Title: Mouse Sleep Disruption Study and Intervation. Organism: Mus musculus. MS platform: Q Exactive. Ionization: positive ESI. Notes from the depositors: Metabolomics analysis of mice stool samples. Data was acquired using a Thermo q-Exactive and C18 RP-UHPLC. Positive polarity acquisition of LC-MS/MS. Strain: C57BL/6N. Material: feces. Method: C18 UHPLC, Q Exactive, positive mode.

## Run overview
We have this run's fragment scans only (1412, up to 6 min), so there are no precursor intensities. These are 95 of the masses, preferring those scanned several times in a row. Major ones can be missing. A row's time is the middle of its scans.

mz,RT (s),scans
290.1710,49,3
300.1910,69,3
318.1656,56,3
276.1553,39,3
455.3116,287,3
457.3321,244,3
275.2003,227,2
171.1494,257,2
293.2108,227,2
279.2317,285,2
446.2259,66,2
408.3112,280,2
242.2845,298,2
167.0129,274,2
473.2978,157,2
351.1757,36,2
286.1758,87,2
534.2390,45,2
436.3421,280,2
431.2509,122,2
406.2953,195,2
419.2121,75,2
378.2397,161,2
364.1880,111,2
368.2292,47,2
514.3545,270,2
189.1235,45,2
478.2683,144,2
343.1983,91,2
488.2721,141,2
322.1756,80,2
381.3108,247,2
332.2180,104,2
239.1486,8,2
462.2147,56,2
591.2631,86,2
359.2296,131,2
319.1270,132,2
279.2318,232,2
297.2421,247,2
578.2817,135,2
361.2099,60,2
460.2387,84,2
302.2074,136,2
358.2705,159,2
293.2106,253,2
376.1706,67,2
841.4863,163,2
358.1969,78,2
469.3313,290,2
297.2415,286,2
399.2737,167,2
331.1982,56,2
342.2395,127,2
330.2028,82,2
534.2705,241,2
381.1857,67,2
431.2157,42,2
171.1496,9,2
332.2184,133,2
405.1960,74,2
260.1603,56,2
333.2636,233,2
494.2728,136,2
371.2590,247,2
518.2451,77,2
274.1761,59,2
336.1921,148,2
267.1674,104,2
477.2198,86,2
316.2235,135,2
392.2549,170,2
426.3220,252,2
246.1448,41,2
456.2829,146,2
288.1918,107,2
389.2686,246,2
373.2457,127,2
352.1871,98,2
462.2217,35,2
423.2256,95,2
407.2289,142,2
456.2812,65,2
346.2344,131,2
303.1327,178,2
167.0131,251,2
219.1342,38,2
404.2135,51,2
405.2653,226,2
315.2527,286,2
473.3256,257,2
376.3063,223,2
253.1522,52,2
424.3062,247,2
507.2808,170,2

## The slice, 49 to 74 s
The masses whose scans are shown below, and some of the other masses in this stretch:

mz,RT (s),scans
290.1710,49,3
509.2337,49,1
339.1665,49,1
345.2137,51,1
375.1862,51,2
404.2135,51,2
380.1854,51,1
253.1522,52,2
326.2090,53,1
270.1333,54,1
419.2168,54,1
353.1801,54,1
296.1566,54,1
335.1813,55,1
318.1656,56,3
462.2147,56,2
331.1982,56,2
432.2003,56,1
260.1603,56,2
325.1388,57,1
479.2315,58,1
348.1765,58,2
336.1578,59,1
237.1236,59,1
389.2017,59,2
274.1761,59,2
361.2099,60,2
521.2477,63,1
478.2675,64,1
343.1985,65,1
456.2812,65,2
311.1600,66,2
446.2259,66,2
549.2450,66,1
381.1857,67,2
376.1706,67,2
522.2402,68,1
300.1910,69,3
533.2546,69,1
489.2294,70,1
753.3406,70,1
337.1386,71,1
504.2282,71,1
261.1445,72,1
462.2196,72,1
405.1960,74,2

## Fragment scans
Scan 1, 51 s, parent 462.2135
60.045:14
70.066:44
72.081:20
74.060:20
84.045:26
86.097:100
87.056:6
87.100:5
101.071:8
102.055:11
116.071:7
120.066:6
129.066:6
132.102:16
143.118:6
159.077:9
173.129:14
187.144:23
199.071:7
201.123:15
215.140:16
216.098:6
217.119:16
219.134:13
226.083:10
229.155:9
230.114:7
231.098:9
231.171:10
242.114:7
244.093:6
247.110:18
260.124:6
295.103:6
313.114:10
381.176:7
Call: Small ions: 116.071 C5H10NO2+, 102.055 C4H8NO2+, 101.071 C4H9N2O+, 87.056 C3H7N2O+, 86.097 C5H12N+, 84.045 C4H6NO+, 74.060 C3H8NO+, 72.081 C4H10N+, 70.066 C4H8N+, 60.045 C2H6NO+. Often a marker: 86.097 (leucine or isoleucine immonium), 84.045 (glutamate or glutamine fragment), 70.066 (proline immonium); isomers are possible. Formula: undetermined. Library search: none.

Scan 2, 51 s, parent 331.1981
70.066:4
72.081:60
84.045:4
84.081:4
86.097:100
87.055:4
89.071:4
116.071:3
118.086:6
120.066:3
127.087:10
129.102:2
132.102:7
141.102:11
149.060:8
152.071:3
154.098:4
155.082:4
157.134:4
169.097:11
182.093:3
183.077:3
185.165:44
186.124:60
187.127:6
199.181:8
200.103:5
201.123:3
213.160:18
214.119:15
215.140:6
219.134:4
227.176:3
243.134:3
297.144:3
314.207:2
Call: [M+H]+ of C14H26N4O5; a weak lead is Asn-Val-Val, CC(C)C(NC(=O)C(NC(=O)C(N)CC(N)=O)C(C)C)C(=O)O or something close to it. (p = 0.52).
Peaks: 215.140 C10H19N2O3+ loss of C4H8N2O2; 214.119 C9H16N3O3+ loss of C5H11NO2; 213.160 C11H21N2O2+ loss of C3H6N2O3; 200.103 C8H14N3O3+ loss of C6H13NO2; 199.181 C11H23N2O+ loss of C3H4N2O4; 186.124 C8H16N3O2+ loss of C6H11NO3; 185.165 C10H21N2O+ loss of C4H6N2O4; 169.097 C8H13N2O2+ loss of C6H14N2O3; 157.134 C8H17N2O+ loss of C6H10N2O4; 155.082 C7H11N2O2+ loss of C7H16N2O3; 149.060 C9H9O2+; 141.102 C7H13N2O+ loss of C7H14N2O4; 132.102 C6H14NO2+ loss of C8H13N3O3; 127.087 C6H11N2O+; 118.086 C5H12NO2+; 86.097 C5H12N+; 84.081 C5H10N+; 72.081 C4H10N+; 70.066 C4H8N+
Structure candidates for C14H26N4O5 [M+H]+, most likely first: Asn-Val-Val, CC(C)C(NC(=O)C(NC(=O)C(N)CC(N)=O)C(C)C)C(=O)O: 0.37; other: 0.63

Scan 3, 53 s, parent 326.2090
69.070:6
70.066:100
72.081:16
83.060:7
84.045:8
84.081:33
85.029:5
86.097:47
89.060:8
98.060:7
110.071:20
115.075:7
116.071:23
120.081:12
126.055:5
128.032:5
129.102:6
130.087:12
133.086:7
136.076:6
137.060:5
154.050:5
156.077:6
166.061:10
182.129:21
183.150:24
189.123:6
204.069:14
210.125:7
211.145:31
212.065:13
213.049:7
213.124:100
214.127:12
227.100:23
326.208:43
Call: [M+H]+ of C16H27N3O4; a weak lead is Ile-Pro-Pro, CCC(C)C(N)C(=O)N1CCCC1C(=O)N1CCCC1C(=O)O or something close to it. (p = 0.53). Likely class: Polypeptides.
Peaks: 326.208 C16H28N3O4+ precursor; 213.124 C10H17N2O3+ loss of C6H11NO; 211.145 C11H19N2O2+ loss of C5H9NO2; 210.125 C10H16N3O2+ loss of C6H12O2; 189.123 C8H17N2O3+ loss of C8H11NO; 183.150 C10H19N2O+ loss of C6H9NO3; 182.129 C9H16N3O+ loss of C7H12O3; 166.061 C7H8N3O2+ loss of C9H20O2; 156.077 C6H10N3O2+ loss of C10H18O2; 154.050 C7H8NO3+ loss of C9H20N2O; 137.060 C8H9O2+ loss of C8H19N3O2; 136.076 C8H10NO+ loss of C8H18N2O3; 130.087 C6H12NO2+ loss of C10H16N2O2; 129.102 C6H13N2O+ loss of C10H15NO3; 126.055 C6H8NO2+; 116.071 C5H10NO2+; 115.075 C6H11O2+; 110.071 C5H8N3+; 98.060 C5H8NO+; 86.097 C5H12N+; 85.029 C4H5O2+; 84.081 C5H10N+; 84.045 C4H6NO+; 83.060 C4H7N2+; 72.081 C4H10N+; 70.066 C4H8N+; 69.070 C5H9+

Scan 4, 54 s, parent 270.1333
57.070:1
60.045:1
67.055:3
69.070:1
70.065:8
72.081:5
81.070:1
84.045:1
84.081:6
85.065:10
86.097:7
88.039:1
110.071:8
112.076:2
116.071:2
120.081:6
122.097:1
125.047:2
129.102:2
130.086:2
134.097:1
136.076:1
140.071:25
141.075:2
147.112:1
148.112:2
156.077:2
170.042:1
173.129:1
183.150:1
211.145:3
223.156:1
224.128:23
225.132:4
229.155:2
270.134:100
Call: Ion C13H20NO5+, likely [M+H]+ of C13H19NO5; structure open. (p = 0.78).
Peaks: 270.134 C13H20NO5+ precursor; 224.128 C12H18NO3+ loss of CH2O2; 148.112 C10H14N+ loss of C3H6O5; 140.071 C7H10NO2+ loss of C6H10O3; 130.086 C6H12NO2+ loss of C7H8O3; 116.071 C5H10NO2+ loss of C8H10O3; 88.039 C3H6NO2+ loss of C10H14O3; 86.097 C5H12N+ loss of C8H8O5; 85.065 C5H9O+ loss of C8H11NO4; 84.081 C5H10N+ loss of C8H10O5; 84.045 C4H6NO+ loss of C9H14O4; 72.081 C4H10N+ loss of C9H10O5; 70.065 C4H8N+; 67.055 C5H7+; 57.070 C4H9+

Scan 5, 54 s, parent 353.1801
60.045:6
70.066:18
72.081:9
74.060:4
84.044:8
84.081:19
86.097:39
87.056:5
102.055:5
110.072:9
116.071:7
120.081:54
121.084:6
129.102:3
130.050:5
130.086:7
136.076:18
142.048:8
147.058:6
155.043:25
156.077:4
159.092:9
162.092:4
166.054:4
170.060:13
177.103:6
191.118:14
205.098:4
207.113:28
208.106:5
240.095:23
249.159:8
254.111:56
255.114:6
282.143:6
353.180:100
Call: Appears at about the same time as scan 2, and the two masses fit one molecule, C14H26N4O5, as [M+H]+ there and [M+Na]+ here. From this scan alone: Small ions: 159.092 C10H11N2+, 130.050 C5H8NO3+, 116.071 C5H10NO2+, 102.055 C4H8NO2+, 87.056 C3H7N2O+, 86.097 C5H12N+, 84.081 C5H10N+, 84.044 C4H6NO+, 74.060 C3H8NO+, 72.081 C4H10N+, 70.066 C4H8N+, 60.045 C2H6NO+. Often a marker: 159.092 (tryptophan immonium), 86.097 (leucine or isoleucine immonium), 84.081 (lysine or pipecolate immonium); isomers are possible. Tentative formulas, best first: C14H26N4NaO5+, score 0.11. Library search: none.

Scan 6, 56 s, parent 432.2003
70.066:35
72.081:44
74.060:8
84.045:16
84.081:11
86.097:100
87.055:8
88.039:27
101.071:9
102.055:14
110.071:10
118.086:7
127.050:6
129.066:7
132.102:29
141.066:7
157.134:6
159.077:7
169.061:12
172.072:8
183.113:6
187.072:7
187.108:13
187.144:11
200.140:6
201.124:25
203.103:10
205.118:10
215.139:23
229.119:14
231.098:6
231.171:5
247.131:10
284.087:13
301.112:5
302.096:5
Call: Small ions: 118.086 C5H12NO2+, 102.055 C4H8NO2+, 101.071 C4H9N2O+, 88.039 C3H6NO2+, 87.055 C3H7N2O+, 86.097 C5H12N+, 84.081 C5H10N+, 84.045 C4H6NO+, 74.060 C3H8NO+, 72.081 C4H10N+, 70.066 C4H8N+. Often a marker: 86.097 (leucine or isoleucine immonium), 84.045 (glutamate or glutamine fragment), 70.066 (proline immonium); isomers are possible. Formula: undetermined. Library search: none.

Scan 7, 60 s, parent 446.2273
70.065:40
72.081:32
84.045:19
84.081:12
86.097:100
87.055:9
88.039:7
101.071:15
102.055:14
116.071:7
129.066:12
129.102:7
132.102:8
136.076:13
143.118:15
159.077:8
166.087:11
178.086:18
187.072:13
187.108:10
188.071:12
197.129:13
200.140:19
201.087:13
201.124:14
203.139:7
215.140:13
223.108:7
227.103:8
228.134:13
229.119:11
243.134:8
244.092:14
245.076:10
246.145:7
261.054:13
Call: Small ions: 116.071 C5H10NO2+, 102.055 C4H8NO2+, 101.071 C4H9N2O+, 88.039 C3H6NO2+, 87.055 C3H7N2O+, 86.097 C5H12N+, 84.081 C5H10N+, 84.045 C4H6NO+, 72.081 C4H10N+, 70.065 C4H8N+. Often a marker: 86.097 (leucine or isoleucine immonium), 84.045 (glutamate or glutamine fragment), 70.065 (proline immonium); isomers are possible. Tentative formulas, best first: C23H32N3O6+, score 0.10. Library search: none.

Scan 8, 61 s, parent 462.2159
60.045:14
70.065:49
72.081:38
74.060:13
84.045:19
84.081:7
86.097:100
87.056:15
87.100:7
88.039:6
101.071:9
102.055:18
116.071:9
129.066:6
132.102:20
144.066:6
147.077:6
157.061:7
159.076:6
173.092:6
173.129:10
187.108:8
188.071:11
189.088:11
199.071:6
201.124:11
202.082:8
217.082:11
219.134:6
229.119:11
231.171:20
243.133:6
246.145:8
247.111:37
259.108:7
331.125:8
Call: Ion formula probably C18H32N5O9+. The call may need more than this one scan. (p = 0.61).
Peaks: 331.125 C12H19N4O7+ loss of C6H13NO2; 246.145 C10H20N3O4+; 231.171 C11H23N2O3+; 229.119 C10H17N2O4+; 219.134 C9H19N2O4+; 217.082 C8H13N2O5+; 202.082 C7H12N3O4+; 201.124 C9H17N2O3+; 199.071 C8H11N2O4+; 189.088 C7H13N2O4+; 188.071 C11H10NO2+; 187.108 C8H15N2O3+; 173.129 C8H17N2O2+; 173.092 C7H13N2O3+; 159.076 C6H11N2O3+; 157.061 C6H9N2O3+; 147.077 C5H11N2O3+; 144.066 C6H10NO3+; 132.102 C6H14NO2+; 129.066 C5H9N2O2+; 116.071 C5H10NO2+; 102.055 C4H8NO2+; 101.071 C4H9N2O+; 88.039 C3H6NO2+; 87.056 C3H7N2O+; 86.097 C5H12N+; 84.081 C5H10N+; 84.045 C4H6NO+; 74.060 C3H8NO+; 72.081 C4H10N+; 70.065 C4H8N+; 60.045 C2H6NO+

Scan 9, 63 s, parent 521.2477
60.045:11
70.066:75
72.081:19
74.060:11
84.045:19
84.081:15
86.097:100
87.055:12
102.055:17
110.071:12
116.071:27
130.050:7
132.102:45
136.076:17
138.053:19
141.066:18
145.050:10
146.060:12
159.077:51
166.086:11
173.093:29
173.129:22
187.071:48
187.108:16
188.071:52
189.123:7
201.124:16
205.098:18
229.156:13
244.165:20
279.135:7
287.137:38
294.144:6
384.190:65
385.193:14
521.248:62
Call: Ion C25H34N6NaO5+, likely [M+Na]+ of C25H34N6O5; structure open. Another ion of the same compound would help confirm this. (p = 0.88).
Peaks: 521.248 C25H34N6NaO5+ precursor; 189.123 C8H17N2O3+; 188.071 C11H10NO2+; 187.108 C8H15N2O3+; 173.129 C8H17N2O2+; 166.086 C9H12NO2+; 159.077 C6H11N2O3+; 146.060 C9H8NO+; 141.066 C6H9N2O2+; 138.053 C5H9NNaO2+; 136.076 C8H10NO+; 132.102 C6H14NO2+; 130.050 C5H8NO3+; 116.071 C5H10NO2+; 110.071 C5H8N3+; 102.055 C4H8NO2+; 87.055 C3H7N2O+; 86.097 C5H12N+; 84.081 C5H10N+; 84.045 C4H6NO+; 74.060 C3H8NO+; 72.081 C4H10N+; 70.066 C4H8N+; 60.045 C2H6NO+

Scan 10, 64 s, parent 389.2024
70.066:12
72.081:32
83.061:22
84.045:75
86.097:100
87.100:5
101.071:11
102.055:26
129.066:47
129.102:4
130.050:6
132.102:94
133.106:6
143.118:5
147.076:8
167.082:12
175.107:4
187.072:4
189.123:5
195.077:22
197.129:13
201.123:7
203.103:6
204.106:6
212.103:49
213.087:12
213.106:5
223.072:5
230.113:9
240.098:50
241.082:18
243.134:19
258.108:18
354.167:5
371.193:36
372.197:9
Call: Precursor loses H2O to 371.193. Small ions: 130.050 C5H8NO3+, 102.055 C4H8NO2+, 101.071 C4H9N2O+, 86.097 C5H12N+, 84.045 C4H6NO+, 83.061 C4H7N2+, 72.081 C4H10N+, 70.066 C4H8N+. Often a marker: 86.097 (leucine or isoleucine immonium), 84.045 (glutamate or glutamine fragment); isomers are possible. Tentative formulas, best first: C16H29N4O7+, score 0.45. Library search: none.

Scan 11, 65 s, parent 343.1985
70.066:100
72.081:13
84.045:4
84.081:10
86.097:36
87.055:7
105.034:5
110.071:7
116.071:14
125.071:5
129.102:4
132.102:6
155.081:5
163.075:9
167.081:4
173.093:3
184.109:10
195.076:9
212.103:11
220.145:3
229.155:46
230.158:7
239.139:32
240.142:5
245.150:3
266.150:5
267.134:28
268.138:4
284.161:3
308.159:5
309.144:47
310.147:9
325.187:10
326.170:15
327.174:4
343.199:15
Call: [M+H]+ of C15H26N4O5; a weak lead is Asn-Pro-Ile, CCC(C)C(NC(=O)C1CCCN1C(=O)C(N)CC(N)=O)C(=O)O or something close to it. (p = 0.52).
Peaks: 343.199 C15H27N4O5+ precursor; 326.170 C15H24N3O5+ loss of NH3; 325.187 C15H25N4O4+ loss of H2O; 308.159 C15H22N3O4+ loss of H2O + NH3; 267.134 C13H19N2O4+ loss of C2H8N2O; 266.150 C13H20N3O3+ loss of C2H7NO2; 239.139 C12H19N2O3+ loss of C3H8N2O2; 229.155 C11H21N2O3+ loss of C4H6N2O2; 212.103 C9H14N3O3+ loss of C6H13NO2; 195.076 C9H11N2O3+ loss of C6H16N2O2; 184.109 C8H14N3O2+ loss of C7H13NO3; 167.081 C8H11N2O2+ loss of C7H16N2O3; 163.075 C10H11O2+ loss of C5H16N4O3; 155.081 C7H11N2O2+ loss of C8H16N2O3; 132.102 C6H14NO2+; 129.102 C6H13N2O+; 125.071 C6H9N2O+; 116.071 C5H10NO2+; 110.071 C5H8N3+; 105.034 C7H5O+; 87.055 C3H7N2O+; 86.097 C5H12N+; 84.081 C5H10N+; 84.045 C4H6NO+; 72.081 C4H10N+; 70.066 C4H8N+
Structure candidates for C15H26N4O5 [M+H]+, most likely first: Asn-Pro-Ile, CCC(C)C(NC(=O)C1CCCN1C(=O)C(N)CC(N)=O)C(=O)O: 0.14; Asn-Pro-Leu, CC(C)CC(NC(=O)C1CCCN1C(=O)C(N)CC(N)=O)C(=O)O: 0.08; other: 0.78

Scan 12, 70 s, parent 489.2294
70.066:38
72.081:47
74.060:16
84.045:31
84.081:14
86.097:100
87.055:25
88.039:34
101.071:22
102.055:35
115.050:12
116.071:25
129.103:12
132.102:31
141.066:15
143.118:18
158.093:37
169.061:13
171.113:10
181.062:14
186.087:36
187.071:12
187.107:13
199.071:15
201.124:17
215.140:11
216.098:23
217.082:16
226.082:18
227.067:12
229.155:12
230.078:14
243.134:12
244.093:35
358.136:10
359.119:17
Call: [M+H]+ of C19H32N6O9; a weak lead is CCC(C)C(NC(=O)C(CC(N)=O)NC(=O)C(CCC(=O)O)NC(=O)C(N)CC(N)=O)C(=O)O or something close to it. This scan alone may not settle the call. (p = 0.51).
Peaks: 359.119 C13H19N4O8+ loss of C6H14N2O; 358.136 C13H20N5O7+ loss of C6H13NO2; 244.093 C9H14N3O5+; 230.078 C8H12N3O5+; 229.155 C11H21N2O3+; 226.082 C9H12N3O4+; 217.082 C8H13N2O5+; 216.098 C8H14N3O4+; 215.140 C10H19N2O3+; 201.124 C9H17N2O3+; 187.071 C7H11N2O4+; 186.087 C7H12N3O3+; 181.062 C8H9N2O3+; 171.113 C8H15N2O2+; 169.061 C7H9N2O3+; 158.093 C6H12N3O2+; 143.118 C7H15N2O+; 141.066 C6H9N2O2+; 132.102 C6H14NO2+; 129.103 C6H13N2O+; 116.071 C5H10NO2+; 115.050 C4H7N2O2+; 102.055 C4H8NO2+; 101.071 C4H9N2O+; 88.039 C3H6NO2+; 87.055 C3H7N2O+; 86.097 C5H12N+; 84.081 C5H10N+; 84.045 C4H6NO+; 74.060 C3H8NO+; 72.081 C4H10N+; 70.066 C4H8N+
Structure candidates for C19H32N6O9 [M+H]+, most likely first: CCC(C)C(NC(=O)C(CC(N)=O)NC(=O)C(CCC(=O)O)NC(=O)C(N)CC(N)=O)C(=O)O: 0.15; CC(C)CC(NC(=O)C(CC(N)=O)NC(=O)C(CCC(=O)O)NC(=O)C(N)CC(N)=O)C(=O)O (in silico): 0.04; other: 0.81

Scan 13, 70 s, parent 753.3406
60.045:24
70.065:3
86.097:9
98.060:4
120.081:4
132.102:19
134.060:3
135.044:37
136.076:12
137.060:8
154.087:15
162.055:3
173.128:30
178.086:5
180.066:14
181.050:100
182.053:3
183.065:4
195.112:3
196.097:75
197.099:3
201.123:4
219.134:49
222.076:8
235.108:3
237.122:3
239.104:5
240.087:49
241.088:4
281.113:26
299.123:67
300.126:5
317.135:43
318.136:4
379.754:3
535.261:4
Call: Small ions: 86.097 C5H12N+, 60.045 C2H6NO+. Formula: undetermined. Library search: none.

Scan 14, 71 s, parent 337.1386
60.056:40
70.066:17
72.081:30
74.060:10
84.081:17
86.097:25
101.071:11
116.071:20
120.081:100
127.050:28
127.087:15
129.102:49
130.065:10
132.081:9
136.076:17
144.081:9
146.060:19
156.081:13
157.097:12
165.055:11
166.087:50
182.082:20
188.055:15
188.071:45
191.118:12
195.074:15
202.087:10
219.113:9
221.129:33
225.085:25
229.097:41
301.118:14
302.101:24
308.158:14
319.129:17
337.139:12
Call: Ion C16H21N2O6+, likely [M+H]+ of C16H20N2O6; structure open. This scan alone may not settle the call. (p = 0.83).
Peaks: 337.139 C16H21N2O6+ precursor; 319.129 C16H19N2O5+ loss of H2O; 302.101 C16H16NO5+ loss of H2O + NH3; 301.118 C16H17N2O4+ loss of 2 H2O; 229.097 C13H13N2O2+ loss of C3H8O4; 221.129 C12H17N2O2+ loss of C4H4O4; 219.113 C12H15N2O2+ loss of C4H6O4; 202.087 C12H12NO2+ loss of C4H9NO4; 191.118 C11H15N2O+ loss of C5H6O5; 188.071 C11H10NO2+ loss of C5H11NO4; 188.055 C7H10NO5+ loss of C9H11NO; 182.082 C9H12NO3+ loss of C7H9NO3; 166.087 C9H12NO2+ loss of C7H9NO4; 165.055 C9H9O3+ loss of C7H12N2O3; 157.097 C7H13N2O2+ loss of C9H8O4; 156.081 C11H10N+ loss of C5H11NO6; 146.060 C9H8NO+ loss of C7H13NO5; 144.081 C10H10N+ loss of C6H11NO6; 136.076 C8H10NO+; 132.081 C9H10N+; 130.065 C9H8N+; 129.102 C6H13N2O+; 127.087 C6H11N2O+; 127.050 C5H7N2O2+; 116.071 C5H10NO2+; 101.071 C4H9N2O+; 86.097 C5H12N+; 84.081 C5H10N+; 74.060 C3H8NO+; 72.081 C4H10N+; 70.066 C4H8N+
Structure candidates for C16H20N2O6 [M+H]+, most likely first: NC(Cc1cn(C2OCC(O)C(O)C2O)c2ccccc12)C(=O)O: 0.07; NC(Cc1c(C2OCC(O)C(O)C2O)[nH]c2ccccc12)C(=O)O: 0.06; NC(Cc1cn(C2OC(CO)C(O)C2O)c2ccccc12)C(=O)O (in silico): 0.04; O=C(O)C1Cc2c([nH]c3ccccc23)C(C(O)C(O)C(O)CO)N1: 0.04; other: 0.79

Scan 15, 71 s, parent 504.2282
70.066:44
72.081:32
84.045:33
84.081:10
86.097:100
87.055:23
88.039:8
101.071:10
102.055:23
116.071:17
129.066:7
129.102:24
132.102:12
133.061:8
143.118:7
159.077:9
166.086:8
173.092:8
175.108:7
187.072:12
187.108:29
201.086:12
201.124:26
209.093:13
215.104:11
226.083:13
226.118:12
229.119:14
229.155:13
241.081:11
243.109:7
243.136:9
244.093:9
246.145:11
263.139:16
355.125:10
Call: Ion C20H34N5O10+, likely [M+H]+ of C20H33N5O10; structure open. (p = 0.71).
Peaks: 355.125 C14H19N4O7+ loss of C6H15NO3; 263.139 C14H19N2O3+; 246.145 C10H20N3O4+; 244.093 C9H14N3O5+; 243.136 C11H19N2O4+; 229.155 C11H21N2O3+; 229.119 C10H17N2O4+; 226.118 C10H16N3O3+; 226.083 C9H12N3O4+; 215.104 C9H15N2O4+; 209.093 C10H13N2O3+; 201.124 C9H17N2O3+; 201.086 C8H13N2O4+; 187.108 C8H15N2O3+; 187.072 C7H11N2O4+; 175.108 C7H15N2O3+; 173.092 C7H13N2O3+; 166.086 C9H12NO2+; 159.077 C6H11N2O3+; 143.118 C7H15N2O+; 133.061 C4H9N2O3+; 132.102 C6H14NO2+; 129.102 C6H13N2O+; 129.066 C5H9N2O2+; 116.071 C5H10NO2+; 102.055 C4H8NO2+; 101.071 C4H9N2O+; 88.039 C3H6NO2+; 87.055 C3H7N2O+; 86.097 C5H12N+; 84.081 C5H10N+; 84.045 C4H6NO+; 72.081 C4H10N+; 70.066 C4H8N+

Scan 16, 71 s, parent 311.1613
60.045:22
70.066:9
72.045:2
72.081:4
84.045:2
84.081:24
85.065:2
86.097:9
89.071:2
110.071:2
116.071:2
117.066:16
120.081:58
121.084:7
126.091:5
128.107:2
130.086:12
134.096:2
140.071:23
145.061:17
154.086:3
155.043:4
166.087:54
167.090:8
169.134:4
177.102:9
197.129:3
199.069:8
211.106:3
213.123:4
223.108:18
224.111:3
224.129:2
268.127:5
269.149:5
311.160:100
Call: Ion C15H23N2O5+, likely [M+H]+ of C15H22N2O5; structure open. (p = 0.74).
Peaks: 311.160 C15H23N2O5+ precursor; 269.149 C13H21N2O4+ loss of C2H2O; 223.108 C11H15N2O3+ loss of C4H8O2; 213.123 C10H17N2O3+ loss of C5H6O2; 197.129 C10H17N2O2+ loss of C5H6O3; 177.102 C10H13N2O+ loss of C5H10O4; 169.134 C9H17N2O+ loss of C6H6O4; 166.087 C9H12NO2+ loss of C6H11NO3; 154.086 C8H12NO2+ loss of C7H11NO3; 145.061 C5H9N2O3+ loss of C10H14O2; 140.071 C7H10NO2+ loss of C8H13NO3; 130.086 C6H12NO2+ loss of C9H11NO3; 126.091 C7H12NO+ loss of C8H11NO4; 117.066 C4H9N2O2+ loss of C11H14O3; 116.071 C5H10NO2+ loss of C10H13NO3; 86.097 C5H12N+; 85.065 C5H9O+; 84.081 C5H10N+; 72.081 C4H10N+; 70.066 C4H8N+; 60.045 C2H6NO+

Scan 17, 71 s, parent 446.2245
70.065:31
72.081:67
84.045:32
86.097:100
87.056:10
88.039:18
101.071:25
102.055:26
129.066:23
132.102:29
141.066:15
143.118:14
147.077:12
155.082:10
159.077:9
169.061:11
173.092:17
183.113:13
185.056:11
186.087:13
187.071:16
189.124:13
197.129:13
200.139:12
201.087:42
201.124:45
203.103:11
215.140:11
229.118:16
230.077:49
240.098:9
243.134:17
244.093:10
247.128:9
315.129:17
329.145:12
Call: Ion C18H32N5O8+, likely [M+H]+ of C18H31N5O8; structure open. This scan alone may not settle the call. (p = 0.91).
Peaks: 329.145 C13H21N4O6+ loss of C5H11NO2; 315.129 C12H19N4O6+ loss of C6H13NO2; 244.093 C9H14N3O5+; 243.134 C11H19N2O4+; 240.098 C10H14N3O4+; 230.077 C8H12N3O5+; 229.118 C10H17N2O4+; 215.140 C10H19N2O3+; 203.103 C8H15N2O4+; 201.124 C9H17N2O3+; 201.087 C8H13N2O4+; 200.139 C9H18N3O2+; 197.129 C10H17N2O2+; 189.124 C8H17N2O3+; 187.071 C7H11N2O4+; 186.087 C7H12N3O3+; 185.056 C7H9N2O4+; 183.113 C9H15N2O2+; 173.092 C7H13N2O3+; 169.061 C7H9N2O3+; 159.077 C6H11N2O3+; 155.082 C7H11N2O2+; 147.077 C5H11N2O3+; 143.118 C7H15N2O+; 141.066 C6H9N2O2+; 132.102 C6H14NO2+; 129.066 C5H9N2O2+; 102.055 C4H8NO2+; 101.071 C4H9N2O+; 88.039 C3H6NO2+; 87.056 C3H7N2O+; 86.097 C5H12N+; 84.045 C4H6NO+; 72.081 C4H10N+; 70.065 C4H8N+

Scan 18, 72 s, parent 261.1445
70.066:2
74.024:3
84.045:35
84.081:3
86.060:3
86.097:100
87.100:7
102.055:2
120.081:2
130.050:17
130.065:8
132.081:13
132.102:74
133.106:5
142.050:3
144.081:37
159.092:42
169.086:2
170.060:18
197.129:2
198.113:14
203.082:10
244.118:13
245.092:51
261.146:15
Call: [M+H]+ of C11H20N2O5; a weak lead is gamma-Glutamylleucine, CC(C)CC(NC(=O)CCC(N)C(=O)O)C(=O)O or something close to it. (p = 0.52). Likely class: Carboxylic acids and derivatives.
Peaks: 261.146 C11H21N2O5+ precursor; 244.118 C11H18NO5+ loss of NH3; 198.113 C10H16NO3+ loss of CH5NO2; 159.092 C10H11N2+; 144.081 C10H10N+; 132.102 C6H14NO2+ loss of C5H7NO3; 132.081 C9H10N+; 130.065 C9H8N+; 130.050 C5H8NO3+ loss of C6H13NO2; 86.097 C5H12N+ loss of C6H9NO5; 84.045 C4H6NO+ loss of C7H15NO4

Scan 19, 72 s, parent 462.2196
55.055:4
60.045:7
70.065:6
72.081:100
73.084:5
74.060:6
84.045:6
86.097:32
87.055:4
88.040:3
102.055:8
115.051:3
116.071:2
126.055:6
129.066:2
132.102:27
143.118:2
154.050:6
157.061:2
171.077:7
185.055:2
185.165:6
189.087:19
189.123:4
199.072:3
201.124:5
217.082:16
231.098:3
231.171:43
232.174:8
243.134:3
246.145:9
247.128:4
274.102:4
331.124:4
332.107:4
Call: Ion C18H32N5O9+, likely [M+H]+ of C18H31N5O9; structure open. This scan alone may not settle the call. (p = 0.74).
Peaks: 246.145 C10H20N3O4+; 231.171 C11H23N2O3+; 217.082 C8H13N2O5+; 201.124 C9H17N2O3+; 189.087 C7H13N2O4+; 185.165 C10H21N2O+; 171.077 C7H11N2O3+; 154.050 C7H8NO3+; 132.102 C6H14NO2+; 126.055 C6H8NO2+; 102.055 C4H8NO2+; 86.097 C5H12N+; 84.045 C4H6NO+; 74.060 C3H8NO+; 72.081 C4H10N+; 70.065 C4H8N+; 60.045 C2H6NO+; 55.055 C4H7+

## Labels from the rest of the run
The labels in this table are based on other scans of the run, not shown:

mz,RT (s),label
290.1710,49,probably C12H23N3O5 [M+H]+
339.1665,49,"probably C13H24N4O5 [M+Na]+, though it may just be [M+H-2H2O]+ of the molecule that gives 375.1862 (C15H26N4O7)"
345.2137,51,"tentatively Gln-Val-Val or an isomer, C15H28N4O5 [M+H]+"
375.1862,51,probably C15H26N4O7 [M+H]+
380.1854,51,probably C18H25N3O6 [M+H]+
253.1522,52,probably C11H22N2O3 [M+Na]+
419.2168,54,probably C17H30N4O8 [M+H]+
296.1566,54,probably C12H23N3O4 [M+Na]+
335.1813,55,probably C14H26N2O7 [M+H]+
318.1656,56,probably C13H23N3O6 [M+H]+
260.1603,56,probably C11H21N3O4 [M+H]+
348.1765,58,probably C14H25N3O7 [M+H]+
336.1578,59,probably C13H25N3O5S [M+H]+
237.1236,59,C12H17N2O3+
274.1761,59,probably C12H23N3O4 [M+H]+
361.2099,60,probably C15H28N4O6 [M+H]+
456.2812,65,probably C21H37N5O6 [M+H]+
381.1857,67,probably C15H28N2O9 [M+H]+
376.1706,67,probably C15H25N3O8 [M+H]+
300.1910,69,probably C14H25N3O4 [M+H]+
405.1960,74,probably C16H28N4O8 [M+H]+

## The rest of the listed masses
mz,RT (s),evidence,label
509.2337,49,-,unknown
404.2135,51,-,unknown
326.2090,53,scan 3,"tentatively Ile-Pro-Pro or an isomer, C16H27N3O4 [M+H]+"
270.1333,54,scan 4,probably C13H19NO5 [M+H]+
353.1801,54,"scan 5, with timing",probably [M+Na]+ of the molecule that gives 331.1982 (tentatively Asn-Val-Val or an isomer)
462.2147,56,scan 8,tentatively C18H32N5O9+
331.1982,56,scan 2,"tentatively Asn-Val-Val or an isomer, C14H26N4O5 [M+H]+"
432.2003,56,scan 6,unknown
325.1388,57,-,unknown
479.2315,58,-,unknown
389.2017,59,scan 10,unknown
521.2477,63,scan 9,probably C25H34N6O5 [M+Na]+
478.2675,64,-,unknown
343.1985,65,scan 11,"tentatively Asn-Pro-Ile or an isomer, C15H26N4O5 [M+H]+"
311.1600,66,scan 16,probably C15H22N2O5 [M+H]+
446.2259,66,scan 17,probably C18H31N5O8 [M+H]+
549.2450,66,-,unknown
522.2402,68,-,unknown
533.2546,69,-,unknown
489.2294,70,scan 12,"tentatively CCC(C)C(NC(=O)C(CC(N)=O)NC(=O)C(CCC(=O)O)NC(=O)C(N)CC(N)=O)C(=O)O or an isomer, C19H32N6O9 [M+H]+"
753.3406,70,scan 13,unknown
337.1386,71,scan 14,probably C16H20N2O6 [M+H]+
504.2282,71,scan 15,probably C20H33N5O10 [M+H]+
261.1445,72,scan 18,"tentatively gamma-Glutamylleucine or an isomer, C11H20N2O5 [M+H]+"
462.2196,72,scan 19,probably C18H31N5O9 [M+H]+

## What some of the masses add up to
- At 56 s, 2 masses probably come from one molecule, tentatively Asn-Val-Val or an isomer (C14H26N4O5): 331.1982 [M+H]+ and 353.1801 [M+Na]+.